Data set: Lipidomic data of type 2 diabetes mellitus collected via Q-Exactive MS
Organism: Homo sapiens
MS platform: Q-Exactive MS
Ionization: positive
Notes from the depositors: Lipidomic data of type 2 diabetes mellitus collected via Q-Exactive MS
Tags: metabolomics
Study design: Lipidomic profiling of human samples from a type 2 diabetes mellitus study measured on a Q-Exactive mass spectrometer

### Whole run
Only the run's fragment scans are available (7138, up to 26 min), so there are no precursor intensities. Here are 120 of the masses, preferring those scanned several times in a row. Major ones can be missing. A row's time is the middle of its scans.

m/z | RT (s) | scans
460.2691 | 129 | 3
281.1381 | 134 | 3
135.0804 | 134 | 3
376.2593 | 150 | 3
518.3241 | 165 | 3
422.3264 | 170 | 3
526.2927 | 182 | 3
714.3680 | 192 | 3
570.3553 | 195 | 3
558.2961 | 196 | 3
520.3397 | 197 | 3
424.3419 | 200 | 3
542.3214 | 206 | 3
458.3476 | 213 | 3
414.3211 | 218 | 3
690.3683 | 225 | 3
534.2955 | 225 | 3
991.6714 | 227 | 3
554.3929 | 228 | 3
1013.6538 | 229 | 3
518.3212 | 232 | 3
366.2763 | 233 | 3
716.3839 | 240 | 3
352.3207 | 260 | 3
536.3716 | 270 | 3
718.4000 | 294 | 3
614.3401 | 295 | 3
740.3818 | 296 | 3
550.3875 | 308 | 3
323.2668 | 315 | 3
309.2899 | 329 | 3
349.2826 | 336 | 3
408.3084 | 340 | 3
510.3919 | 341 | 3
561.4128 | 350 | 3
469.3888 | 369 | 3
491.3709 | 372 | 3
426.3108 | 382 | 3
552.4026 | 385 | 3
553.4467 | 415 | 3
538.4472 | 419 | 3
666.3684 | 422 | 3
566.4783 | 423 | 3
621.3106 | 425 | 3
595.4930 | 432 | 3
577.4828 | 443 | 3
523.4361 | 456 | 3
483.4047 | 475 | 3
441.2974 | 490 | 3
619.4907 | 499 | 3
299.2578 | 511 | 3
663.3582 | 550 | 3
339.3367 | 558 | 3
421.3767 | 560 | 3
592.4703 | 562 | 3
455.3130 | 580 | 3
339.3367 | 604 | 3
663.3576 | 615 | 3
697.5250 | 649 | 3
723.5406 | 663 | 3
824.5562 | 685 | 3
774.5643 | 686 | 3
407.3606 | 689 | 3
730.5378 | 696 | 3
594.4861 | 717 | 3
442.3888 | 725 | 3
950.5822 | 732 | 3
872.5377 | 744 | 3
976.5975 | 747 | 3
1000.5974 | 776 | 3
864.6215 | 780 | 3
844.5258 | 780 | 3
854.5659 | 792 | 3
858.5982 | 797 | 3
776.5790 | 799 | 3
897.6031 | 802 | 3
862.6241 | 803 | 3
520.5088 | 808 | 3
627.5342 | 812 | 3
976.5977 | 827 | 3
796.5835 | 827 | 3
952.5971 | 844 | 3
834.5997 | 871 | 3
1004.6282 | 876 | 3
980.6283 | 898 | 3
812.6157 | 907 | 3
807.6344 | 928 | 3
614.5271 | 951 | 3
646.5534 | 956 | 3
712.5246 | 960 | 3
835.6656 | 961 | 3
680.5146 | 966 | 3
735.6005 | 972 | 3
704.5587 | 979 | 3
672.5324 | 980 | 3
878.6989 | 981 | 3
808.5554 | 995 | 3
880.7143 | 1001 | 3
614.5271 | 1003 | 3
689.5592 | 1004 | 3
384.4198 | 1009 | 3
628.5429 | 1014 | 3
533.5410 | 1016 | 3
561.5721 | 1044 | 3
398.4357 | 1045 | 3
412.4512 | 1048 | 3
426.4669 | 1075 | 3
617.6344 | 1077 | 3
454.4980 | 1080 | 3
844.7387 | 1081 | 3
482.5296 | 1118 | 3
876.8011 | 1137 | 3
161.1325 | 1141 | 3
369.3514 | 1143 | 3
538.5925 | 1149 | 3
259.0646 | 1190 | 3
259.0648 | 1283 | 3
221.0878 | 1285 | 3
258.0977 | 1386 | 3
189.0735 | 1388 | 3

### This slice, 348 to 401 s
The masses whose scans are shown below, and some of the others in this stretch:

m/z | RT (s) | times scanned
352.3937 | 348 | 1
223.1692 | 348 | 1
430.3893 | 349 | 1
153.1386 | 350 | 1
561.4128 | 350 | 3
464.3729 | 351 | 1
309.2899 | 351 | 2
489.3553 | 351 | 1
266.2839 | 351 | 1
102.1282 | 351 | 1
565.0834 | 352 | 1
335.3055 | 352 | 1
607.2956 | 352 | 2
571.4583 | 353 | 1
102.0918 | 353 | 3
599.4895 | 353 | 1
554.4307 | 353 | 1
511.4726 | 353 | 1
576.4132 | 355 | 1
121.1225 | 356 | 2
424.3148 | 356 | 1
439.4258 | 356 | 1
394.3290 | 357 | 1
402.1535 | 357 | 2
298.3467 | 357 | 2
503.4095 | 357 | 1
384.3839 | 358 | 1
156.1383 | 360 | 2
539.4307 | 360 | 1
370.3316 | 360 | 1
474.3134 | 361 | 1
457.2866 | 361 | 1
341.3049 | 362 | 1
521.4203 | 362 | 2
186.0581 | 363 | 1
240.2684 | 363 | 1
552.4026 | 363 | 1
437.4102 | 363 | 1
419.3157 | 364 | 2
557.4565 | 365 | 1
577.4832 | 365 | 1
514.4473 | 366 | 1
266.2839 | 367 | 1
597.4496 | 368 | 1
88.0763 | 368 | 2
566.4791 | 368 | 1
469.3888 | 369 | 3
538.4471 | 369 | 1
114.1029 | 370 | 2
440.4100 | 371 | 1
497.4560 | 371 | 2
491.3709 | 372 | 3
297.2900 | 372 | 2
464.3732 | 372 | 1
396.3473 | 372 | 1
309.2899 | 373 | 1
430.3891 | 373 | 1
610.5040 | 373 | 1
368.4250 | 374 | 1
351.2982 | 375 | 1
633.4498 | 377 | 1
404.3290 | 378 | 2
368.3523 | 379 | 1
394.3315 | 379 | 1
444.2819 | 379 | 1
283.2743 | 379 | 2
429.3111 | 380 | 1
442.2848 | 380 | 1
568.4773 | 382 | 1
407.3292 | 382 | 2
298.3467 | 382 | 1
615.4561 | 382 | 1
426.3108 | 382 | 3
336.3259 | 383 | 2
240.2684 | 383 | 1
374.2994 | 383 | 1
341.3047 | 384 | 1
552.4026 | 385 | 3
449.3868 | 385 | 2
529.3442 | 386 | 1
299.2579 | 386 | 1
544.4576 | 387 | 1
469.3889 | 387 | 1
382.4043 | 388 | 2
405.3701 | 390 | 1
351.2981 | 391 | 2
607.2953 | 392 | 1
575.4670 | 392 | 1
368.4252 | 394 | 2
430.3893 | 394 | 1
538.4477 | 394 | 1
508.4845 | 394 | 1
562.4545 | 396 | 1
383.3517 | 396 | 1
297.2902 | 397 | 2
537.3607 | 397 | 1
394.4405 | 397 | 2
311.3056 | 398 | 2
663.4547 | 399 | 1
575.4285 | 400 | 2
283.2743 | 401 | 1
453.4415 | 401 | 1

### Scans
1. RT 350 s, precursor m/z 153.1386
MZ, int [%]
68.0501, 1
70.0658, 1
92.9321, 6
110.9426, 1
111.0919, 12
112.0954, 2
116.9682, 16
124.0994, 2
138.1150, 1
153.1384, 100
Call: Ion formula C9H17N2+; adduct and structure open.

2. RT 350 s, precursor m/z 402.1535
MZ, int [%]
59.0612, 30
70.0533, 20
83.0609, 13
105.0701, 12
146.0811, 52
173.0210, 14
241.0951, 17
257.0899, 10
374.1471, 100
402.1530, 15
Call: By mass alone: 146.0811 C6H12NO3+, 105.0701 C8H9+, 83.0609 C4H7N2+.

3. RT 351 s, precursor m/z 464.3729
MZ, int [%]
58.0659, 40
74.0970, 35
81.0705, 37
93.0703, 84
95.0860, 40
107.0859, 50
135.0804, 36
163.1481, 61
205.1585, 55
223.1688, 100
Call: Best ion formula, uncertain: C28H50NO4+.
Annotated peaks:
58.0659 = C3H8N+
74.0970 = C4H12N+
81.0705 = C6H9+
93.0703 = C7H9+
95.0860 = C7H11+
107.0859 = C8H11+
135.0804 = C9H11O+
163.1481 = C12H19+
205.1585 = C14H21O+

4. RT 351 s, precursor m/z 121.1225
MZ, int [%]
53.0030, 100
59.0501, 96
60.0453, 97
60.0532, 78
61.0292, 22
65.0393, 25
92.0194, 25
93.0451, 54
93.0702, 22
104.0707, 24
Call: Unknown.

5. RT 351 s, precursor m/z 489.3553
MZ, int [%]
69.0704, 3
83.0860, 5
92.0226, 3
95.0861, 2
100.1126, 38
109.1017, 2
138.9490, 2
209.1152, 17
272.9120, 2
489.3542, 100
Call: Best ion formula, uncertain: C28H50NaO5+. Another ion of the same compound would help confirm this.

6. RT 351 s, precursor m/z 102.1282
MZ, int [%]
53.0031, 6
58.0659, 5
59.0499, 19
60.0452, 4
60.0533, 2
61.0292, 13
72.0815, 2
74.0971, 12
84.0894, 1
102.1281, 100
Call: Best ion formula, uncertain: C6H16N+.

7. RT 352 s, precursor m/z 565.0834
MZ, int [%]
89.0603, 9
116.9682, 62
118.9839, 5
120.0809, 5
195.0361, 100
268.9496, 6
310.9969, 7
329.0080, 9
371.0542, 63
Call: By mass alone: 120.0809 C8H10N+, 89.0603 C4H9O2+.

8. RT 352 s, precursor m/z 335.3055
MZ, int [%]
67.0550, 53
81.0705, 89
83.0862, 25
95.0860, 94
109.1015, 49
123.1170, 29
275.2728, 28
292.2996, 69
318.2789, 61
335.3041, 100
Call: Precursor loses HNCO to 292.2996. By mass alone: 123.1170 C9H15+, 109.1015 C8H13+, 95.0860 C7H11+, 83.0862 C6H11+, 81.0705 C6H9+, 67.0550 C5H7+.

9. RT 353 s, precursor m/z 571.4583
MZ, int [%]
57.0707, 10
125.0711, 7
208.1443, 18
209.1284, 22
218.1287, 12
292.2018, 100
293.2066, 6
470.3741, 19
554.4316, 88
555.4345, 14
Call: Best ion formula, uncertain: C34H59N4O3+.
Annotated peaks:
57.0707 = C4H9+
125.0711 = C6H9N2O+
208.1443 = C11H18N3O+
209.1284 = C11H17N2O2+
218.1287 = C12H16N3O+
470.3741 = C29H48N3O2+
554.4316 = C34H56N3O3+ (NH3 lost)

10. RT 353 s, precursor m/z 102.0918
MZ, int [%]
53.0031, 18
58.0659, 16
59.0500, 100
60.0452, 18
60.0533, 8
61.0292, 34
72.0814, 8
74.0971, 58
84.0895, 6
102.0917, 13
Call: Best ion formula, uncertain: C5H12NO+.
Annotated peaks:
58.0659 = C3H8N+ (C2H4O lost)
59.0500 = C3H7O+ (C2H5N lost)
60.0452 = C2H6NO+ (C3H6 lost)
72.0814 = C4H10N+ (CH2O lost)
74.0971 = C4H12N+ (CO lost)
102.0917 = C5H12NO+ precursor

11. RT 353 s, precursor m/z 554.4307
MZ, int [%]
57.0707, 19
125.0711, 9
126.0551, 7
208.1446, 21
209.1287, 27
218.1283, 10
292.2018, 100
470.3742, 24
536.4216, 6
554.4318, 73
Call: By mass alone: 126.0551 C6H8NO2+, 125.0711 C6H9N2O+.

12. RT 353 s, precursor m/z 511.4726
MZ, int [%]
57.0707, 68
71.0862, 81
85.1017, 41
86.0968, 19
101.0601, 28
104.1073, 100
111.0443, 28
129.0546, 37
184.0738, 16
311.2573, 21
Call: By mass alone: 129.0546 C6H9O3+, 111.0443 C6H7O2+, 104.1073 C5H14NO+, 101.0601 C5H9O2+, 86.0968 C5H12N+, 85.1017 C6H13+, 71.0862 C5H11+. Often a marker: 104.1073 (choline); isomers are possible.

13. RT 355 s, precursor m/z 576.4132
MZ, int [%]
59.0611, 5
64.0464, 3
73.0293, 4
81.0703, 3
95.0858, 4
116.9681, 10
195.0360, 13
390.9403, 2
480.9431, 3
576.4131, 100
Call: By mass alone: 95.0858 C7H11+, 81.0703 C6H9+.

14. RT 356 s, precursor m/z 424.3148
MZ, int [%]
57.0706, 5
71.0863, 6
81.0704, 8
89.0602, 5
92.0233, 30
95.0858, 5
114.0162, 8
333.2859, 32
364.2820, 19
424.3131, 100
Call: By mass alone: 95.0858 C7H11+, 89.0602 C4H9O2+, 81.0704 C6H9+, 57.0706 C4H9+. Often a marker: 89.0602 (polyethylene glycol unit); isomers are possible.

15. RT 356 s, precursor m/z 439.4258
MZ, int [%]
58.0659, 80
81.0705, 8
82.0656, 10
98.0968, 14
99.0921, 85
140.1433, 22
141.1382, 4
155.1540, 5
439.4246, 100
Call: Best ion formula, uncertain: C27H55N2O2+.
Annotated peaks:
58.0659 = C3H8N+
81.0705 = C6H9+
82.0656 = C5H8N+
98.0968 = C6H12N+
99.0921 = C5H11N2+
140.1433 = C9H18N+
141.1382 = C8H17N2+
155.1540 = C9H19N2+
439.4246 = C27H55N2O2+ precursor

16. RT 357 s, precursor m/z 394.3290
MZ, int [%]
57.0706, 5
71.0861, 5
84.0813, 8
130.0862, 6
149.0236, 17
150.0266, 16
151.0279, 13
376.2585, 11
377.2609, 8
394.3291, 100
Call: By mass alone: 130.0862 C6H12NO2+, 84.0813 C5H10N+, 71.0861 C5H11+, 57.0706 C4H9+. Often a marker: 84.0813 (lysine or pipecolate immonium); isomers are possible.

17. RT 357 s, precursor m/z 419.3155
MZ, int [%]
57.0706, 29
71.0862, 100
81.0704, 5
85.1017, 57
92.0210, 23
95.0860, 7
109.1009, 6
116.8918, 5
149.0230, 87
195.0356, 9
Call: Likely formula C26H42O4 ([M+H]+, ion C26H43O4+). Class: Benzene and substituted derivatives.
Annotated peaks:
57.0706 = C4H9+
71.0862 = C5H11+
81.0704 = C6H9+
85.1017 = C6H13+
95.0860 = C7H11+
109.1009 = C8H13+
149.0230 = C8H5O3+

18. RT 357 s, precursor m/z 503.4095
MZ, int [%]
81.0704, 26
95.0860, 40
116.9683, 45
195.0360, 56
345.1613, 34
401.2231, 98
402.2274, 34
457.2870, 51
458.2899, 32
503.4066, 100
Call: By mass alone: 95.0860 C7H11+, 81.0704 C6H9+.

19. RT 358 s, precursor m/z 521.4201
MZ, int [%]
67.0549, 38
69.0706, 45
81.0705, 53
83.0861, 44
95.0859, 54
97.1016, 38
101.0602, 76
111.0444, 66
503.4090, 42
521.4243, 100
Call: Best ion formula, uncertain: C32H57O5+. Another ion of the same compound would help confirm this.
Annotated peaks:
67.0549 = C5H7+
69.0706 = C5H9+
81.0705 = C6H9+
83.0861 = C6H11+
95.0859 = C7H11+
97.1016 = C7H13+
101.0602 = C5H9O2+
111.0444 = C6H7O2+
521.4243 = C32H57O5+ precursor

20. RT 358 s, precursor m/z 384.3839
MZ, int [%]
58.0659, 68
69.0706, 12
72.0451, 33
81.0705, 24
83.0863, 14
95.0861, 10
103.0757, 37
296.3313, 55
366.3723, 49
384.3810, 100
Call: By mass alone: 103.0757 C5H11O2+, 95.0861 C7H11+, 81.0705 C6H9+, 72.0451 C3H6NO+.

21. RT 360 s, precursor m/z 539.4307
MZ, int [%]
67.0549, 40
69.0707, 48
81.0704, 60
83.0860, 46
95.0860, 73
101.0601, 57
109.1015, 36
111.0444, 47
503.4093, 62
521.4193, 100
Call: By mass alone: 111.0444 C6H7O2+, 109.1015 C8H13+, 101.0601 C5H9O2+, 95.0860 C7H11+, 83.0860 C6H11+, 81.0704 C6H9+, 67.0549 C5H7+.

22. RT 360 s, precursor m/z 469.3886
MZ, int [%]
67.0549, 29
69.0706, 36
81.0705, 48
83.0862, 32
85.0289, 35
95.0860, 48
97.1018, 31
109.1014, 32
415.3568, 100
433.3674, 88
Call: Best ion formula, uncertain: C28H53O5+. A better scan would help confirm this.
Annotated peaks:
67.0549 = C5H7+
69.0706 = C5H9+
81.0705 = C6H9+
83.0862 = C6H11+
85.0289 = C4H5O2+
95.0860 = C7H11+
97.1018 = C7H13+
109.1014 = C8H13+

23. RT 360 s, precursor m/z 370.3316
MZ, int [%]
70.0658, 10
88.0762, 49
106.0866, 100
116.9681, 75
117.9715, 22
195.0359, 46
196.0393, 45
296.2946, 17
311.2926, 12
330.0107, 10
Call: Ion formula C22H44NO3+; adduct and structure open.

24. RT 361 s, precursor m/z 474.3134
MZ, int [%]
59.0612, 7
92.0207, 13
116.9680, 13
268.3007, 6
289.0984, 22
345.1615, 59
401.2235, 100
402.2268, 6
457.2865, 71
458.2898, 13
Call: Best ion formula, uncertain: C28H45NO3P+. A better scan would help confirm this.

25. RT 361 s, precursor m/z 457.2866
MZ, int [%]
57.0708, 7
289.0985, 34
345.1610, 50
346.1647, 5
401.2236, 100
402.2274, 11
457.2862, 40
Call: Likely formula C28H41O3P ([M+H]+, ion C28H42O3P+).

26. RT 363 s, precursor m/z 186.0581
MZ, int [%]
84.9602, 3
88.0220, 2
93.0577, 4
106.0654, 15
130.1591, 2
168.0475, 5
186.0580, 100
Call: Best ion formula, uncertain: C8H12NO2S+.
Annotated peaks:
88.0220 = C3H6NS+ (C5H6O2 lost)
93.0577 = C6H7N+•
106.0654 = C7H8N+ (CH4O2S lost)
168.0475 = C8H10NOS+ (H2O lost)
186.0580 = C8H12NO2S+ precursor

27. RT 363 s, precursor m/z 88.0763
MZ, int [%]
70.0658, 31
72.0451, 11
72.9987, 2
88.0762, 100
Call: Likely formula C4H9NO ([M+H]+, ion C4H10NO+).
Annotated peaks:
70.0658 = C4H8N+ (H2O lost)
72.0451 = C3H6NO+ (CH4 lost)
88.0762 = C4H10NO+ precursor

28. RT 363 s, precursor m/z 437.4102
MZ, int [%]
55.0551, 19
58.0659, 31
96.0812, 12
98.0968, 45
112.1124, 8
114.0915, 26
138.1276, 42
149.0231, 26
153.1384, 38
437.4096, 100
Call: By mass alone: 138.1276 C9H16N+, 114.0915 C6H12NO+, 112.1124 C7H14N+, 98.0968 C6H12N+, 96.0812 C6H10N+.

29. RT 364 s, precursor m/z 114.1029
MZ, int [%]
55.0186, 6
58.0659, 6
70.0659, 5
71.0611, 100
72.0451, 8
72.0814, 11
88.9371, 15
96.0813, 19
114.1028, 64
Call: Likely formula C5H11N3 ([M+H]+, ion C5H12N3+).
Annotated peaks:
58.0659 = C3H8N+ (C2H4N2 lost)
70.0659 = C4H8N+ (CH4N2 lost)
71.0611 = C3H7N2+ (C2H5N lost)
72.0814 = C4H10N+ (CH2N2 lost)
114.1028 = C5H12N3+ precursor

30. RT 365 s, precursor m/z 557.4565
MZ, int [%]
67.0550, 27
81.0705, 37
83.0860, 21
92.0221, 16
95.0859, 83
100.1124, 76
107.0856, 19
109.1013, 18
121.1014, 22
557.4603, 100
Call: Best ion formula, uncertain: C36H61O4+. A better scan would help confirm this.
Annotated peaks:
67.0550 = C5H7+
81.0705 = C6H9+
83.0860 = C6H11+
95.0859 = C7H11+
107.0856 = C8H11+
109.1013 = C8H13+
121.1014 = C9H13+
557.4603 = C36H61O4+ precursor

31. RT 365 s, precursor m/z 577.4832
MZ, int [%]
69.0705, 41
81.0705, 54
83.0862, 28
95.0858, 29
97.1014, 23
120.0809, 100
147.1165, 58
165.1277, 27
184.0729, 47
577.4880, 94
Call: By mass alone: 165.1277 C11H17O+, 120.0809 C8H10N+, 97.1014 C7H13+, 95.0858 C7H11+, 83.0862 C6H11+, 81.0705 C6H9+, 69.0705 C5H9+. Often a marker: 120.0809 (phenylalanine immonium); isomers are possible.

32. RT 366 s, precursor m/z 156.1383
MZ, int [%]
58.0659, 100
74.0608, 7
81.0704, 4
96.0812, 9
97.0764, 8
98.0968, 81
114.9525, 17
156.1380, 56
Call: Tentatively Triacetonamine, CC1(C)CC(=O)CC(C)(C)N1 (C9H17NO, [M+H]+).
Annotated peaks:
58.0659 = C3H8N+ (C6H10O lost)
74.0608 = C3H8NO+ (C6H10 lost)
81.0704 = C6H9+ (C3H9NO lost)
96.0812 = C6H10N+ (C3H8O lost)
98.0968 = C6H12N+ (C3H6O lost)
156.1380 = C9H18NO+ precursor
Chance of each structure for C9H17NO [M+H]+:
Triacetonamine, CC1(C)CC(=O)CC(C)(C)N1: 0.66
something else: 0.34

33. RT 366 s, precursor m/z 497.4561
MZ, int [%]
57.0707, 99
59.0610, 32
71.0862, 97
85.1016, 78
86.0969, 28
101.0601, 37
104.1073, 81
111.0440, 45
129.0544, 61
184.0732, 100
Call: By mass alone: 111.0440 C6H7O2+, 104.1073 C5H14NO+, 101.0601 C5H9O2+, 86.0969 C5H12N+, 85.1016 C6H13+, 71.0862 C5H11+, 59.0610 C2H7N2+. Often a marker: 104.1073 (choline); isomers are possible.

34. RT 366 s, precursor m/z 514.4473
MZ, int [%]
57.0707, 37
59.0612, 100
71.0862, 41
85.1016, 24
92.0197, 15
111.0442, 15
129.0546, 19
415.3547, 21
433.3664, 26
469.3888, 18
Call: By mass alone: 129.0546 C6H9O3+, 111.0442 C6H7O2+, 85.1016 C6H13+, 71.0862 C5H11+.

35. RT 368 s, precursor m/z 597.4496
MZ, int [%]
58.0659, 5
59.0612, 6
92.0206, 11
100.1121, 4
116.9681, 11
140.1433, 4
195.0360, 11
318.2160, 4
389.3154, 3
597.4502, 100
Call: Best ion formula, uncertain: C36H62NaO5+. Another ion of the same compound would help confirm this.

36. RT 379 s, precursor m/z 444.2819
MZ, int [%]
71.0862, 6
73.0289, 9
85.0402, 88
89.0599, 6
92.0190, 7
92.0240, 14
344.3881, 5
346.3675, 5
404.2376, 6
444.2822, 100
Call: By mass alone: 89.0599 C4H9O2+, 85.0402 C3H5N2O+, 73.0289 C3H5O2+, 71.0862 C5H11+.

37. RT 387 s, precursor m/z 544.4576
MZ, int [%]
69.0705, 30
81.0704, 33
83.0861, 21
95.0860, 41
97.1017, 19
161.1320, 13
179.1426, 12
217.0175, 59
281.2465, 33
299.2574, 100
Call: Likely formula C31H58O6 ([M+NH4]+, ion C31H62NO6+).
Annotated peaks:
69.0705 = C5H9+
81.0704 = C6H9+
83.0861 = C6H11+
95.0860 = C7H11+
97.1017 = C7H13+
161.1320 = C12H17+
179.1426 = C12H19O+

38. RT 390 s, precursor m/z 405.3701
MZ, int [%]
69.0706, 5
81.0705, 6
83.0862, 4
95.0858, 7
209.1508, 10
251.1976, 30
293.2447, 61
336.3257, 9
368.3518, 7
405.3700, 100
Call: By mass alone: 95.0858 C7H11+, 83.0862 C6H11+, 81.0705 C6H9+, 69.0706 C5H9+.

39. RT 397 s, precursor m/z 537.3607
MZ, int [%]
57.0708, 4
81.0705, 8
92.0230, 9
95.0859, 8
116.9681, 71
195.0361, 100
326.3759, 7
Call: By mass alone: 95.0859 C7H11+, 81.0705 C6H9+.

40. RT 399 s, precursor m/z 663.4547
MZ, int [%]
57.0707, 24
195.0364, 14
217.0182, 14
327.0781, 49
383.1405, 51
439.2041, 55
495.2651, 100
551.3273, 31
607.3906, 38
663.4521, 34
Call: Ion formula C42H64O4P+; adduct and structure open.

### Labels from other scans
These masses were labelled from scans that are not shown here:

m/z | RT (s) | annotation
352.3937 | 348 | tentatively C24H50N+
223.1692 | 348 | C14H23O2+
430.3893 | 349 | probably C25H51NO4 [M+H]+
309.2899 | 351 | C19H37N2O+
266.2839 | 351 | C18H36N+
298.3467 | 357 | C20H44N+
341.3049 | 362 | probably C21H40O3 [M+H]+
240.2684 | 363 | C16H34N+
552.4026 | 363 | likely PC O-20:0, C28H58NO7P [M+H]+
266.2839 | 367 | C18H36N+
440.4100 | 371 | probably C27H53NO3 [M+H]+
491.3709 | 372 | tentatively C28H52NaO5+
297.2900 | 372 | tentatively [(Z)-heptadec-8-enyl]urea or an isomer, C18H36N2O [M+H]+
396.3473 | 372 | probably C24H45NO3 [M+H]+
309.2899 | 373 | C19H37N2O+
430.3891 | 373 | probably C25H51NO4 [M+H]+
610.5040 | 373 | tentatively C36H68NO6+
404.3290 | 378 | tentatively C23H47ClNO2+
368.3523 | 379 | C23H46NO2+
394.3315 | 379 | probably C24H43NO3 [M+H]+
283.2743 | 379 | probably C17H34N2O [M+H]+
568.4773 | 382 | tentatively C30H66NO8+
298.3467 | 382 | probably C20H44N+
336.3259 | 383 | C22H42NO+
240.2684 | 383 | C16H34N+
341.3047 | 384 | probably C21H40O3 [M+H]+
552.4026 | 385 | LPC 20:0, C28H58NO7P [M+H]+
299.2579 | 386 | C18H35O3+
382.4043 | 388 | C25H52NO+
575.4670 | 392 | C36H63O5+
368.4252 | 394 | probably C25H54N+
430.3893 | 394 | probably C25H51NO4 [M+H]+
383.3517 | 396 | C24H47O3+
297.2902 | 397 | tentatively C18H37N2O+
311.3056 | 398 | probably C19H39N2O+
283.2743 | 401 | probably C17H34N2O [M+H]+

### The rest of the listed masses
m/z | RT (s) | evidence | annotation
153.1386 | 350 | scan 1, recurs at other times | probably C9H17N2+ (perhaps background, or a peak's tail)
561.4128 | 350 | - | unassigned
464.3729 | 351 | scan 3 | tentatively C28H50NO4+
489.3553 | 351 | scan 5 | tentatively C28H50NaO5+
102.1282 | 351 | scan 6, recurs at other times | tentatively C6H16N+ (perhaps background, or a peak's tail)
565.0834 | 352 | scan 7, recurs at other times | unassigned (perhaps background, or a peak's tail)
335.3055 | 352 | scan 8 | unassigned
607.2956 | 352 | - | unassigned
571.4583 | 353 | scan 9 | tentatively C34H59N4O3+
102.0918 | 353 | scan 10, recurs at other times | tentatively C5H12NO+ (perhaps background, or a peak's tail)
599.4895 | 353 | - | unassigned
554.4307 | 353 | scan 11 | unassigned
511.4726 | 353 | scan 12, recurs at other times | unassigned (perhaps background, or a peak's tail)
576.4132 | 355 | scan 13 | unassigned
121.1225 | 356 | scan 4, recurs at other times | unassigned (perhaps background, or a peak's tail)
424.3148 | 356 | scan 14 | unassigned
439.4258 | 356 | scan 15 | tentatively C27H55N2O2+
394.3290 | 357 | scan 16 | unassigned
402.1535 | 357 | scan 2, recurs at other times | unassigned (perhaps background, or a peak's tail)
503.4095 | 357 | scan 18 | unassigned
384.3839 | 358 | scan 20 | unassigned
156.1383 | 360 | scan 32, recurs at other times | tentatively Triacetonamine, C9H17NO [M+H]+, usually a lab contaminant (perhaps background, or a peak's tail)
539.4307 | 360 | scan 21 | unassigned
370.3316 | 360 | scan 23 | probably C22H44NO3+
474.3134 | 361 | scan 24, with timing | probably [M+NH4]+ of the molecule that gives 457.2866 (C28H41O3P)
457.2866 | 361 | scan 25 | probably C28H41O3P [M+H]+
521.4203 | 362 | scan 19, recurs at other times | tentatively C32H57O5+ (perhaps background, or a peak's tail)
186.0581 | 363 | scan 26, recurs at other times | tentatively C8H12NO2S+ (perhaps background, or a peak's tail)
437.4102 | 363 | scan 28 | unassigned
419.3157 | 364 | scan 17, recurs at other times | probably C26H42O4 [M+H]+ (perhaps background, or a peak's tail)
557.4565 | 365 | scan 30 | tentatively C36H61O4+
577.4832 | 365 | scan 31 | unassigned
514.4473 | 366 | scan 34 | unassigned
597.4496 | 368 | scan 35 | tentatively C36H62NaO5+
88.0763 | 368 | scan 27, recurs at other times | probably C4H9NO [M+H]+ (perhaps background, or a peak's tail)
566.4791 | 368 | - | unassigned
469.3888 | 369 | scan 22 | tentatively C28H53O5+
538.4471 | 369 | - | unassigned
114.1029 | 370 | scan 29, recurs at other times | probably C5H11N3 [M+H]+ (perhaps background, or a peak's tail)
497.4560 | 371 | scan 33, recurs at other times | unassigned (perhaps background, or a peak's tail)
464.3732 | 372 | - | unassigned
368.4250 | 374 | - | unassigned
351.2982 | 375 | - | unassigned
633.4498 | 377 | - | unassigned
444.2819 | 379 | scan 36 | unassigned
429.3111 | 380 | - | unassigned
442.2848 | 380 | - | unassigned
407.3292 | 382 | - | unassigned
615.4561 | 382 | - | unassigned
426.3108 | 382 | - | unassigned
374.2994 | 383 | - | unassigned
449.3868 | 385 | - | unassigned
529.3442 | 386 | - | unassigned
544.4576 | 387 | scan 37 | probably C31H58O6 [M+NH4]+
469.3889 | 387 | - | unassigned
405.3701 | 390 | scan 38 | unassigned
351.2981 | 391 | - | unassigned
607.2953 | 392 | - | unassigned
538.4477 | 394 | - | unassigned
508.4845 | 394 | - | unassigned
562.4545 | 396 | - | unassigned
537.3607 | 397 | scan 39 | unassigned
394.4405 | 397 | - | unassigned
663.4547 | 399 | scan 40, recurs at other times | probably C42H64O4P+ (perhaps background, or a peak's tail)
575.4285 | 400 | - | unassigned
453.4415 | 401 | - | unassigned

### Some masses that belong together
- At 361 s, 2 masses probably come from one molecule, C28H41O3P: 457.2866 [M+H]+ and 474.3134 [M+NH4]+.